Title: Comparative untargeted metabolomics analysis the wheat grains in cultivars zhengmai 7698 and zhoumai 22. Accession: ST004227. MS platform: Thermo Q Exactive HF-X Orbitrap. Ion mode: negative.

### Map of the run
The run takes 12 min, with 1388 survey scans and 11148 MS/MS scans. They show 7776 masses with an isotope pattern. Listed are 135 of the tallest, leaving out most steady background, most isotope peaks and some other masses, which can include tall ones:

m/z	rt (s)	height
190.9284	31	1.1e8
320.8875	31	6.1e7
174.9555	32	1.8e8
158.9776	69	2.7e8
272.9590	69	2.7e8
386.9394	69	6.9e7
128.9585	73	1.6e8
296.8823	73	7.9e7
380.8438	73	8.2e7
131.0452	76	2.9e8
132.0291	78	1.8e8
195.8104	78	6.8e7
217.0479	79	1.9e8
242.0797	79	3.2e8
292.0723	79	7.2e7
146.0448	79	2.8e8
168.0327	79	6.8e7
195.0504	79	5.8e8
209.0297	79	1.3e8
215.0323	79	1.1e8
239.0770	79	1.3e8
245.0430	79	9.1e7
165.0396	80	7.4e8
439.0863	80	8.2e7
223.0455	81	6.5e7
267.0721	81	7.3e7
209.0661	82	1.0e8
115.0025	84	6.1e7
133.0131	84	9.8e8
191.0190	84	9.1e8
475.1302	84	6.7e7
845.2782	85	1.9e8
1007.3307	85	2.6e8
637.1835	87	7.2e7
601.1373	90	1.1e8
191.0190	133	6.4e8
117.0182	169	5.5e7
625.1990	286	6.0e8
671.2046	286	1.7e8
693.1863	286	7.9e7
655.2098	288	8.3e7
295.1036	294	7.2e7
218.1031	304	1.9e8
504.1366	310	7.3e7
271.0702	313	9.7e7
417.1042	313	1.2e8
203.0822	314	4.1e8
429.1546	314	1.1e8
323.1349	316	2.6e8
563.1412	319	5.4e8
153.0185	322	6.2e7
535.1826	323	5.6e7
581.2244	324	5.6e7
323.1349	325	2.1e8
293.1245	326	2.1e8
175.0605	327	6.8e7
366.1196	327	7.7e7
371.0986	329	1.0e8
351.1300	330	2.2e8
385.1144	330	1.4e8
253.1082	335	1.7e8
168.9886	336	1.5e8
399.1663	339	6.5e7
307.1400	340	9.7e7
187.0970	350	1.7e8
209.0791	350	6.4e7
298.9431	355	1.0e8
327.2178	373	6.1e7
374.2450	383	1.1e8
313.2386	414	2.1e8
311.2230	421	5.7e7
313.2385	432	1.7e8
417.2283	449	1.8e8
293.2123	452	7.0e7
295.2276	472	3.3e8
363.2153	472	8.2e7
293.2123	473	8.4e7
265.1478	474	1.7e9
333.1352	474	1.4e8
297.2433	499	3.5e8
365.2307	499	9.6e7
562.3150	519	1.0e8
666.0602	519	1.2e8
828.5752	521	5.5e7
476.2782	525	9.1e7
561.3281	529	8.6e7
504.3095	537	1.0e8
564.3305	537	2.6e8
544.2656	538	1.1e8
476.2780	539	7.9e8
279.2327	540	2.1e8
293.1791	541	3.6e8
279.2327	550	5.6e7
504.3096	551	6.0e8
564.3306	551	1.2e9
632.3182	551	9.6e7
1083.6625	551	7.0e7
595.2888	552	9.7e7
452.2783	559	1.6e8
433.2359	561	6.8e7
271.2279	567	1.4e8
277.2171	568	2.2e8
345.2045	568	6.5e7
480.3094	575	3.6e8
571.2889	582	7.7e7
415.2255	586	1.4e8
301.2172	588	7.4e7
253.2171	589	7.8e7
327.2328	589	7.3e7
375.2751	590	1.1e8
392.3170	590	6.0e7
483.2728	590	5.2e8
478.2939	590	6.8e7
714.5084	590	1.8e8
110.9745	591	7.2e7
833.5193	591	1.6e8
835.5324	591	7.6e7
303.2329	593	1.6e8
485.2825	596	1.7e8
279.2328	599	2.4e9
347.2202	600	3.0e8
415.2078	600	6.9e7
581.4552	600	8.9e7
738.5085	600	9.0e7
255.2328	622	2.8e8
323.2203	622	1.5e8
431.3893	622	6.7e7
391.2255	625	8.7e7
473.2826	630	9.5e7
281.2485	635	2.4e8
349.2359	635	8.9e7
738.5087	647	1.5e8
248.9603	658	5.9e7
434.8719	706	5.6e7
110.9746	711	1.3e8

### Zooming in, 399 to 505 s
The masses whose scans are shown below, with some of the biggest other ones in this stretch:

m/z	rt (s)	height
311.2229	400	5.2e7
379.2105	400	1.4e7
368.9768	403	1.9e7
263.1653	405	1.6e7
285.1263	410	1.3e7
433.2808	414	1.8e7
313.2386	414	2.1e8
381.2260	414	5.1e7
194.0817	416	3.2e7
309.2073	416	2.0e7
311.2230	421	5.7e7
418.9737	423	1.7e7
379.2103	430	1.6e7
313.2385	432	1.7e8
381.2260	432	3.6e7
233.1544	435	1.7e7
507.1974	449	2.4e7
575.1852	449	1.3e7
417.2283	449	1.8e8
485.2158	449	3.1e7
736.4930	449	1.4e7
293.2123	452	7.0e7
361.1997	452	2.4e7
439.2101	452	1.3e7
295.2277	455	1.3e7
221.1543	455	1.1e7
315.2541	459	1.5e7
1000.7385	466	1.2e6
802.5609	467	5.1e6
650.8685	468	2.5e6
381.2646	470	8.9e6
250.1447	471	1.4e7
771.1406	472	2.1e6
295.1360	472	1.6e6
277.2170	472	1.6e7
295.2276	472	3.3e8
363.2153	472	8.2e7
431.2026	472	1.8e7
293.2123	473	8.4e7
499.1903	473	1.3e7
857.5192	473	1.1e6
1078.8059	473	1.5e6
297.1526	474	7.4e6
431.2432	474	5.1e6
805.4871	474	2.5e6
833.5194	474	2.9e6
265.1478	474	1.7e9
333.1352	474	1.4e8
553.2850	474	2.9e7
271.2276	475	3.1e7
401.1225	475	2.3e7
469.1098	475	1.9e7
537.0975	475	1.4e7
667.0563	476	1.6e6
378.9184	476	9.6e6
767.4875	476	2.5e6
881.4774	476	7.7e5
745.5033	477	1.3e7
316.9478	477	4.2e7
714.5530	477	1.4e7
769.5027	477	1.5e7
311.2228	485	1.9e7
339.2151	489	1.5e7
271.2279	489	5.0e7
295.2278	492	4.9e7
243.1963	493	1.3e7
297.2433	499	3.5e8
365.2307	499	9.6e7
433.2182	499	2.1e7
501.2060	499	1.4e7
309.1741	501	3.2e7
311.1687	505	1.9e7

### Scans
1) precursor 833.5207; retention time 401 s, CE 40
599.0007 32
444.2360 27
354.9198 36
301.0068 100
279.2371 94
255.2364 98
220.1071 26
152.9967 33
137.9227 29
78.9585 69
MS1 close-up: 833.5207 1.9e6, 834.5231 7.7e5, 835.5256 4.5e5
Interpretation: Composition C43H78O13P-; not identified further. This scan alone may not settle the call. Some main peaks are unassigned, so the spectrum may be mixed.

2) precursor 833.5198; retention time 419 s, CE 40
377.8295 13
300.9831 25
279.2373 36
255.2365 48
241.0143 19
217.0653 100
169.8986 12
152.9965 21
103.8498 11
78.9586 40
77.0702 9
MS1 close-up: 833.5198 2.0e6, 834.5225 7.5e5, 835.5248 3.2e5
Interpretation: Ion C43H78O13P-, likely [M-H]- of C43H79O13P; structure open.

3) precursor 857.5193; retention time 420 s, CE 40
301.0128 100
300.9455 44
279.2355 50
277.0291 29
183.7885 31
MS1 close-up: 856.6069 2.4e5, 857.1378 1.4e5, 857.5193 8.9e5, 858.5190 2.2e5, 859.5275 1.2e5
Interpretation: Ion formula probably C45H78O13P-.

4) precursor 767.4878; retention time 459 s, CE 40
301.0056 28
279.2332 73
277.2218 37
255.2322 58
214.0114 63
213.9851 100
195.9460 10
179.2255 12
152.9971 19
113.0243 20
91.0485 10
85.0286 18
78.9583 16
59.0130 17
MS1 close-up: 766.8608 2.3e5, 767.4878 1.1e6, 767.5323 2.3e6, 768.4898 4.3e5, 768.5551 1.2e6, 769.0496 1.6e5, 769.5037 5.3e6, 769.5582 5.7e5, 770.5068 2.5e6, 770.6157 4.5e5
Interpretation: Ion formula probably C42H72O10P-. The spectrum may be mixed.

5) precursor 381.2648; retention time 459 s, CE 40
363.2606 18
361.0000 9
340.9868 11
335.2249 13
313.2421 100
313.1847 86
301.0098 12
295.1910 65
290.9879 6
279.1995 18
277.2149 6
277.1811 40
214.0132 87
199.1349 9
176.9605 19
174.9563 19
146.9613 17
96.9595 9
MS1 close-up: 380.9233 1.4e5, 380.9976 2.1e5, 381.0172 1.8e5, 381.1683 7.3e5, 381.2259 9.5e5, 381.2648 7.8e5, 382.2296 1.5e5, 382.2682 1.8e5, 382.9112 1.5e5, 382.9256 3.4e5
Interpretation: Ion formula probably C22H37O5-. This scan alone may not settle the call. Some main peaks are unassigned, so the spectrum may be mixed. The spectrum may be mixed.

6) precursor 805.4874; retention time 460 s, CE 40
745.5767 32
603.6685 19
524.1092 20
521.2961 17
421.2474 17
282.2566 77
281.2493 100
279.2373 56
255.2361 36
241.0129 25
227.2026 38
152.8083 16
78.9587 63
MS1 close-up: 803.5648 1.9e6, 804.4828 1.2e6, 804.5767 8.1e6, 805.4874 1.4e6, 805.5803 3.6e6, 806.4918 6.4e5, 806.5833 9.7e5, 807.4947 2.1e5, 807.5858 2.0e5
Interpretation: Ion formula probably C41H74O13P-. This scan alone may not settle the call. The spectrum may be mixed.

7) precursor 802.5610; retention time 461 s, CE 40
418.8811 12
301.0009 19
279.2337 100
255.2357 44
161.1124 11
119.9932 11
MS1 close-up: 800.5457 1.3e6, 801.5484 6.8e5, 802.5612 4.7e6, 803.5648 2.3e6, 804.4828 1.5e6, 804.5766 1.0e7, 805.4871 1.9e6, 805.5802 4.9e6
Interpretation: Composition C43H81NO10P-; not identified further.

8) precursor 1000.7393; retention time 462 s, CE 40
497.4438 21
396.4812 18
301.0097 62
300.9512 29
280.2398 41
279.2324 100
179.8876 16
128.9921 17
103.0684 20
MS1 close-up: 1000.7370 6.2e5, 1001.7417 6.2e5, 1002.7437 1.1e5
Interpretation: Ion C59H103NO9P-, likely [M-H]- of C59H104NO9P; structure open. This scan alone may not settle the call. Estimated probability 0.74.
Annotated peaks: 301.0097 = C11H10O8P-

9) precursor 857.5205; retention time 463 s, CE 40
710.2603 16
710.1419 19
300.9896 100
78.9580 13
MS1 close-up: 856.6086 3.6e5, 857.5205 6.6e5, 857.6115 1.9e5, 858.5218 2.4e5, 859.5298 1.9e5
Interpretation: Ion C45H78O13P-, likely [M-H]- of C45H79O13P; structure open. Estimated probability 0.92. Likely class: Glycerophospholipids. This scan alone may not settle the call.
Annotated peaks: 78.9580 = O3P-

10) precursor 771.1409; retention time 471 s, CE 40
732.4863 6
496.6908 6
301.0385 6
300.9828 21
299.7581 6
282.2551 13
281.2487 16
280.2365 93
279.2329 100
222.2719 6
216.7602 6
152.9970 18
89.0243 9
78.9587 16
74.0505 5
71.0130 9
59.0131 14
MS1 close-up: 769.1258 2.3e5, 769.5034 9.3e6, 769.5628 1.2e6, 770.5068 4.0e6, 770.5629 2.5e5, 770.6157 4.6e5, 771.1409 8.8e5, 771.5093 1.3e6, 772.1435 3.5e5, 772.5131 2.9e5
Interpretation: Unassigned. The spectrum may be mixed.

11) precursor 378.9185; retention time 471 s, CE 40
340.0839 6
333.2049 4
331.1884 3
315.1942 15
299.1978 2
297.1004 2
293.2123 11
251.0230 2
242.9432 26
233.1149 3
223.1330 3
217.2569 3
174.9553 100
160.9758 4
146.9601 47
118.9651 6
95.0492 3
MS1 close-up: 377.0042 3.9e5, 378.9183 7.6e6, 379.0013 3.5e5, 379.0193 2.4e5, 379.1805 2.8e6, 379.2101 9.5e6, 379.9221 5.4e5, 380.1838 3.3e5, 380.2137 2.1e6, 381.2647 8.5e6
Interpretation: Likely inorganic or metal-containing ion. Estimated probability 0.80. The spectrum may be mixed.

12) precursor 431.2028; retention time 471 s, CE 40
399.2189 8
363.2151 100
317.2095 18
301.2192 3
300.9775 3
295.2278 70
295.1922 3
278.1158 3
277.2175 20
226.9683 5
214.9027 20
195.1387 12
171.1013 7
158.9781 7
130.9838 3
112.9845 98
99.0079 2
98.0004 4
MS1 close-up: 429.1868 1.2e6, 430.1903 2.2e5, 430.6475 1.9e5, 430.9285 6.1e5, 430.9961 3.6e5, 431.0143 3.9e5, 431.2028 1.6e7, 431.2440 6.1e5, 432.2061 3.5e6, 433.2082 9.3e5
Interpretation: Likely magnesium adduct ion: MgC15H36N2O8Cl-. Estimated probability 0.53.

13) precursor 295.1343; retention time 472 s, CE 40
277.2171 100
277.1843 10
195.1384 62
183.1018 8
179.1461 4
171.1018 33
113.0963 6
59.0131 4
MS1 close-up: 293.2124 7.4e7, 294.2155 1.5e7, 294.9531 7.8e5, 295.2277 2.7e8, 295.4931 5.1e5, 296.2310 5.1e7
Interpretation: No confident match or formula. The spectrum may be mixed.

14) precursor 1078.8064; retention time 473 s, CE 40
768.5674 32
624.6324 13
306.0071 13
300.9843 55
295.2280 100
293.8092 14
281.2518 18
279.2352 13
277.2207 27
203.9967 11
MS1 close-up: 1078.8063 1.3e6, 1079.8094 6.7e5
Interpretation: Ion formula probably C62H113NO11P-.

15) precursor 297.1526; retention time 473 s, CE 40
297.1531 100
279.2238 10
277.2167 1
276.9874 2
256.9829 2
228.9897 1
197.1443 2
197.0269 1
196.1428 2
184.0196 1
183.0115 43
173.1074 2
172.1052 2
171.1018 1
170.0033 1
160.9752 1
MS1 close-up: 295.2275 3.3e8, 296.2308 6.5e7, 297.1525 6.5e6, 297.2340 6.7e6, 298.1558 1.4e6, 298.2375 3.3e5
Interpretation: Ranked ion formulas (unconfirmed): C16H25O3S-, score 0.22. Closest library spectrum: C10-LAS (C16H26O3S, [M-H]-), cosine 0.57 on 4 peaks; too weak to name it. The spectrum may be mixed.

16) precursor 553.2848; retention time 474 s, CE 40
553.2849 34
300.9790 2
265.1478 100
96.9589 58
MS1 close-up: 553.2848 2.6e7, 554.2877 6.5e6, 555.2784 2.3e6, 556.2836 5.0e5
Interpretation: Ranked ion formulas (unconfirmed): C23H46N4O7PS-, score 0.27.

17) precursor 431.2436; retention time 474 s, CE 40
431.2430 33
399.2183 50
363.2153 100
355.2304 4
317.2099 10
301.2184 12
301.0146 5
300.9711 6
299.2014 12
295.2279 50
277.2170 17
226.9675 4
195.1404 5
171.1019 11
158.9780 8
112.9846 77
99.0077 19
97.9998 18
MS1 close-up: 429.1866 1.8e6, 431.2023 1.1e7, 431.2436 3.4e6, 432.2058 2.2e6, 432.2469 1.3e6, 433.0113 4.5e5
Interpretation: No confident match or formula. The spectrum may be mixed.

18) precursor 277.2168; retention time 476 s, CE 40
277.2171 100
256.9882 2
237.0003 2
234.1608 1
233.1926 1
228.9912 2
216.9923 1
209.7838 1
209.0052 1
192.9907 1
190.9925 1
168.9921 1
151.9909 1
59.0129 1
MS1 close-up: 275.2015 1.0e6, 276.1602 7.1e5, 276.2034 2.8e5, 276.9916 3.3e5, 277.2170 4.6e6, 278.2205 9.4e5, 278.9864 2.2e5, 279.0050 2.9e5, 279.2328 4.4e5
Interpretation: Composition C18H29O2-; not identified further. This scan alone may not settle the call.

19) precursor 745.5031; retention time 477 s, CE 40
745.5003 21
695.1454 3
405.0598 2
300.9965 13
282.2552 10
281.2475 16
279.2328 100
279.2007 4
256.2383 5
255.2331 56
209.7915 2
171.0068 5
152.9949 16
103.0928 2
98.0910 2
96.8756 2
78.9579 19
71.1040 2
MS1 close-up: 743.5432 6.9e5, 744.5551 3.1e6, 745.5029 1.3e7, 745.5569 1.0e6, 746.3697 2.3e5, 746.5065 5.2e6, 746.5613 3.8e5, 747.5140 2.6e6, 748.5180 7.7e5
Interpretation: Composition C40H74O10P-; not identified further.

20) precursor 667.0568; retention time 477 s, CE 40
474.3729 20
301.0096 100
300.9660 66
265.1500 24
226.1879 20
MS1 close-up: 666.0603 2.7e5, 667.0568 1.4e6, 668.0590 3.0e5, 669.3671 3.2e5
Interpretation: Ion formula probably C30H19O18-. This scan alone may not settle the call. Some main peaks are unassigned, so the spectrum may be mixed.

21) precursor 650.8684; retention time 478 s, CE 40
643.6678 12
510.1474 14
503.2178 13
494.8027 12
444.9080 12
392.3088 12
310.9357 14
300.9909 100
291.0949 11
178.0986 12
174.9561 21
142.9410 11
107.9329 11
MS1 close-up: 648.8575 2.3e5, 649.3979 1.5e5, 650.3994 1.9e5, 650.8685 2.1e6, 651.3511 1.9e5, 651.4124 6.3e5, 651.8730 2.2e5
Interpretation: Likely inorganic or metal-containing ion. This scan alone may not settle the call. Estimated probability 0.78.

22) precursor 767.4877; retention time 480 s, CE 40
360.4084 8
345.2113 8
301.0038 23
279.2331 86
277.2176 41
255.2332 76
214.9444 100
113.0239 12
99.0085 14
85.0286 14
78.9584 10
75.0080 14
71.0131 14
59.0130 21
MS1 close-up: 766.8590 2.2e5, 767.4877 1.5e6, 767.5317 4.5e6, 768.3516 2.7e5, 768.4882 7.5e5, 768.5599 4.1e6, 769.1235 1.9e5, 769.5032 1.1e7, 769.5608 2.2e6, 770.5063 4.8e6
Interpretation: Ion formula probably C42H72O10P-. The spectrum may be mixed.

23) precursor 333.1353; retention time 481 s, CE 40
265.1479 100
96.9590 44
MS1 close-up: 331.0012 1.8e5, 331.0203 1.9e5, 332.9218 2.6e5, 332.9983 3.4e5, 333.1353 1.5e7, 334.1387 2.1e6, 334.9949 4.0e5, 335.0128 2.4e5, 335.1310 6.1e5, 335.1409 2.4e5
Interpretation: Composition C13H26NaO6S-; not identified further. This ion alone may not settle the call.

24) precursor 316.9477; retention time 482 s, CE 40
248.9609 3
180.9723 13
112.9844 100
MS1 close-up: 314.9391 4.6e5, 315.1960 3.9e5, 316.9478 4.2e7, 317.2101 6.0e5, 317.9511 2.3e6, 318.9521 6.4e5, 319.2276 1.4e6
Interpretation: Likely salt cluster ion: C5HO6F6Na2-. Estimated probability 0.95.

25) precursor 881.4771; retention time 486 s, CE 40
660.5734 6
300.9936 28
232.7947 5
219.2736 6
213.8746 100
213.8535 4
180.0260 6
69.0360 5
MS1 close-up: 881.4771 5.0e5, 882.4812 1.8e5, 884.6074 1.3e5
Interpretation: Ion formula probably C44H73F3O12P-. This ion alone may not settle the call. Some main peaks are unassigned, so the spectrum may be mixed.

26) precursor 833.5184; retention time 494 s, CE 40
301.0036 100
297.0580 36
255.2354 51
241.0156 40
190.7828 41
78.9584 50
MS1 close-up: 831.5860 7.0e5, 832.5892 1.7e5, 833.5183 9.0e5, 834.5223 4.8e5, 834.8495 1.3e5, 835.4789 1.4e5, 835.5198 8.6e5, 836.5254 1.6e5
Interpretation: Ion C43H78O13P-, likely [M-H]- of C43H79O13P; structure open. Estimated probability 0.74. Likely class: Glycerophospholipids.
Annotated peaks: 297.0580 = C6H18O11P-; 78.9584 = O3P-

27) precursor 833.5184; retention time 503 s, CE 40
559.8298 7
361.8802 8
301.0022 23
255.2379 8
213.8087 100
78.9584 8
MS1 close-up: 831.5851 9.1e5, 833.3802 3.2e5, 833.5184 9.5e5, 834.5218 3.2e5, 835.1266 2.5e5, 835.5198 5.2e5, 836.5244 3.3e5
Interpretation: Ion formula probably C43H78O13P-. This scan alone may not settle the call. Some main peaks are unassigned, so the spectrum may be mixed.

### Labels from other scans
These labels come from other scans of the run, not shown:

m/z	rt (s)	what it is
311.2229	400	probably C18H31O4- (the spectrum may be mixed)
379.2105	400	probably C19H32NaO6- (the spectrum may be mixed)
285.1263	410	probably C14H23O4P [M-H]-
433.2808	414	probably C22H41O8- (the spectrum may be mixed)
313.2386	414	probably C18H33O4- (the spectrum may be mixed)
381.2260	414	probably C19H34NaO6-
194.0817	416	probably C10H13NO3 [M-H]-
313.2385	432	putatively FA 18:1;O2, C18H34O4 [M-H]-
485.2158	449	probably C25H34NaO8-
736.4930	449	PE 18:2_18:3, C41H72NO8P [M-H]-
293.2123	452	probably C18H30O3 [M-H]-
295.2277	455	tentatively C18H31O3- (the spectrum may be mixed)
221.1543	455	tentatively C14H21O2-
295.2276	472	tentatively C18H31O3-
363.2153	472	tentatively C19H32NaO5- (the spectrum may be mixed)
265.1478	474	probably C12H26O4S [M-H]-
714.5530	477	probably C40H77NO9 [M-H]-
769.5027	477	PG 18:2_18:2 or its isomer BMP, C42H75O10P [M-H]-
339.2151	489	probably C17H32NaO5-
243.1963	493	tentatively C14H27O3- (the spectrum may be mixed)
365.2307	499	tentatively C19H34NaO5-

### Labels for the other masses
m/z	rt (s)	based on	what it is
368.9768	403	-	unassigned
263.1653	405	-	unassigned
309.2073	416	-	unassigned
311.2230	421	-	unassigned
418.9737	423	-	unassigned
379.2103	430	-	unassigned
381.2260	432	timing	probably [M-H+HCOONa]- of the molecule that gives 313.2385 (putatively FA 18:1;O2)
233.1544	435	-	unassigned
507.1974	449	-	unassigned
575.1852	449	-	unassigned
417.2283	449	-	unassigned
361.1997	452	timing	probably [M-H+HCOONa]- of the molecule that gives 293.2123 (C18H30O3)
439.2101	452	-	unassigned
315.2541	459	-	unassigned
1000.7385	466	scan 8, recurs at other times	probably C59H104NO9P [M-H]- (perhaps background, or a peak's tail)
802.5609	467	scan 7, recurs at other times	probably C43H81NO10P- (perhaps background, or a peak's tail)
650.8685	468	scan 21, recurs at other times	probably an inorganic or metal-containing ion (perhaps background, or a peak's tail)
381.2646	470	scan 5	tentatively C22H37O5- (the spectrum may be mixed)
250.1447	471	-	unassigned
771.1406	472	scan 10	unassigned
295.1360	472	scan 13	unassigned
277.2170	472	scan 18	probably C18H29O2-
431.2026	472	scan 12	probably a magnesium adduct ion
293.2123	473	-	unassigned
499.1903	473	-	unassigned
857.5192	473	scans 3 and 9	probably C45H79O13P [M-H]-
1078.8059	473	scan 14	tentatively C62H113NO11P-
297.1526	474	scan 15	unassigned
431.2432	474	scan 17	unassigned
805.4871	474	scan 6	tentatively C41H74O13P- (the spectrum may be mixed)
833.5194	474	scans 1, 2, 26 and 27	probably C43H79O13P [M-H]-
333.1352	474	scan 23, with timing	probably [M-H+HCOONa]- of the molecule that gives 265.1478 (C12H26O4S)
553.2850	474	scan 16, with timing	probably [2M+Na-2H]- of the molecule that gives 265.1478 (C12H26O4S)
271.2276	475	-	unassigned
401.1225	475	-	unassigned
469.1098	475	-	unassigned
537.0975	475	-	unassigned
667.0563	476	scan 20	tentatively C30H19O18- (the spectrum may be mixed)
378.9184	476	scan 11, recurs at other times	probably an inorganic or metal-containing ion (perhaps background, or a peak's tail)
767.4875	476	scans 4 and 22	tentatively C42H72O10P- (the spectrum may be mixed)
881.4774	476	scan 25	tentatively C44H73F3O12P- (the spectrum may be mixed)
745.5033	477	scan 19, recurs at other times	probably C40H74O10P- (perhaps background, or a peak's tail)
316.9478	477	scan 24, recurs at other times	probably a salt cluster ion (perhaps background, or a peak's tail)
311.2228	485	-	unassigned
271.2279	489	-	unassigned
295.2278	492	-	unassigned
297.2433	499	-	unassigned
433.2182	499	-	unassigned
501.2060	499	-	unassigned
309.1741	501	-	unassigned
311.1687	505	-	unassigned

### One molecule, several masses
- At 432 s, 2 masses probably come from one molecule, putatively FA 18:1;O2 (C18H34O4): 313.2385 [M-H]- and 381.2260 [M-H+HCOONa]-.
- At 452 s, 2 masses probably come from one molecule, C18H30O3: 293.2123 [M-H]- and 361.1997 [M-H+HCOONa]-.
- At 474 s, 3 masses probably come from one molecule, C12H26O4S: 265.1478 [M-H]-, 333.1352 [M-H+HCOONa]- and 553.2850 [2M+Na-2H]-.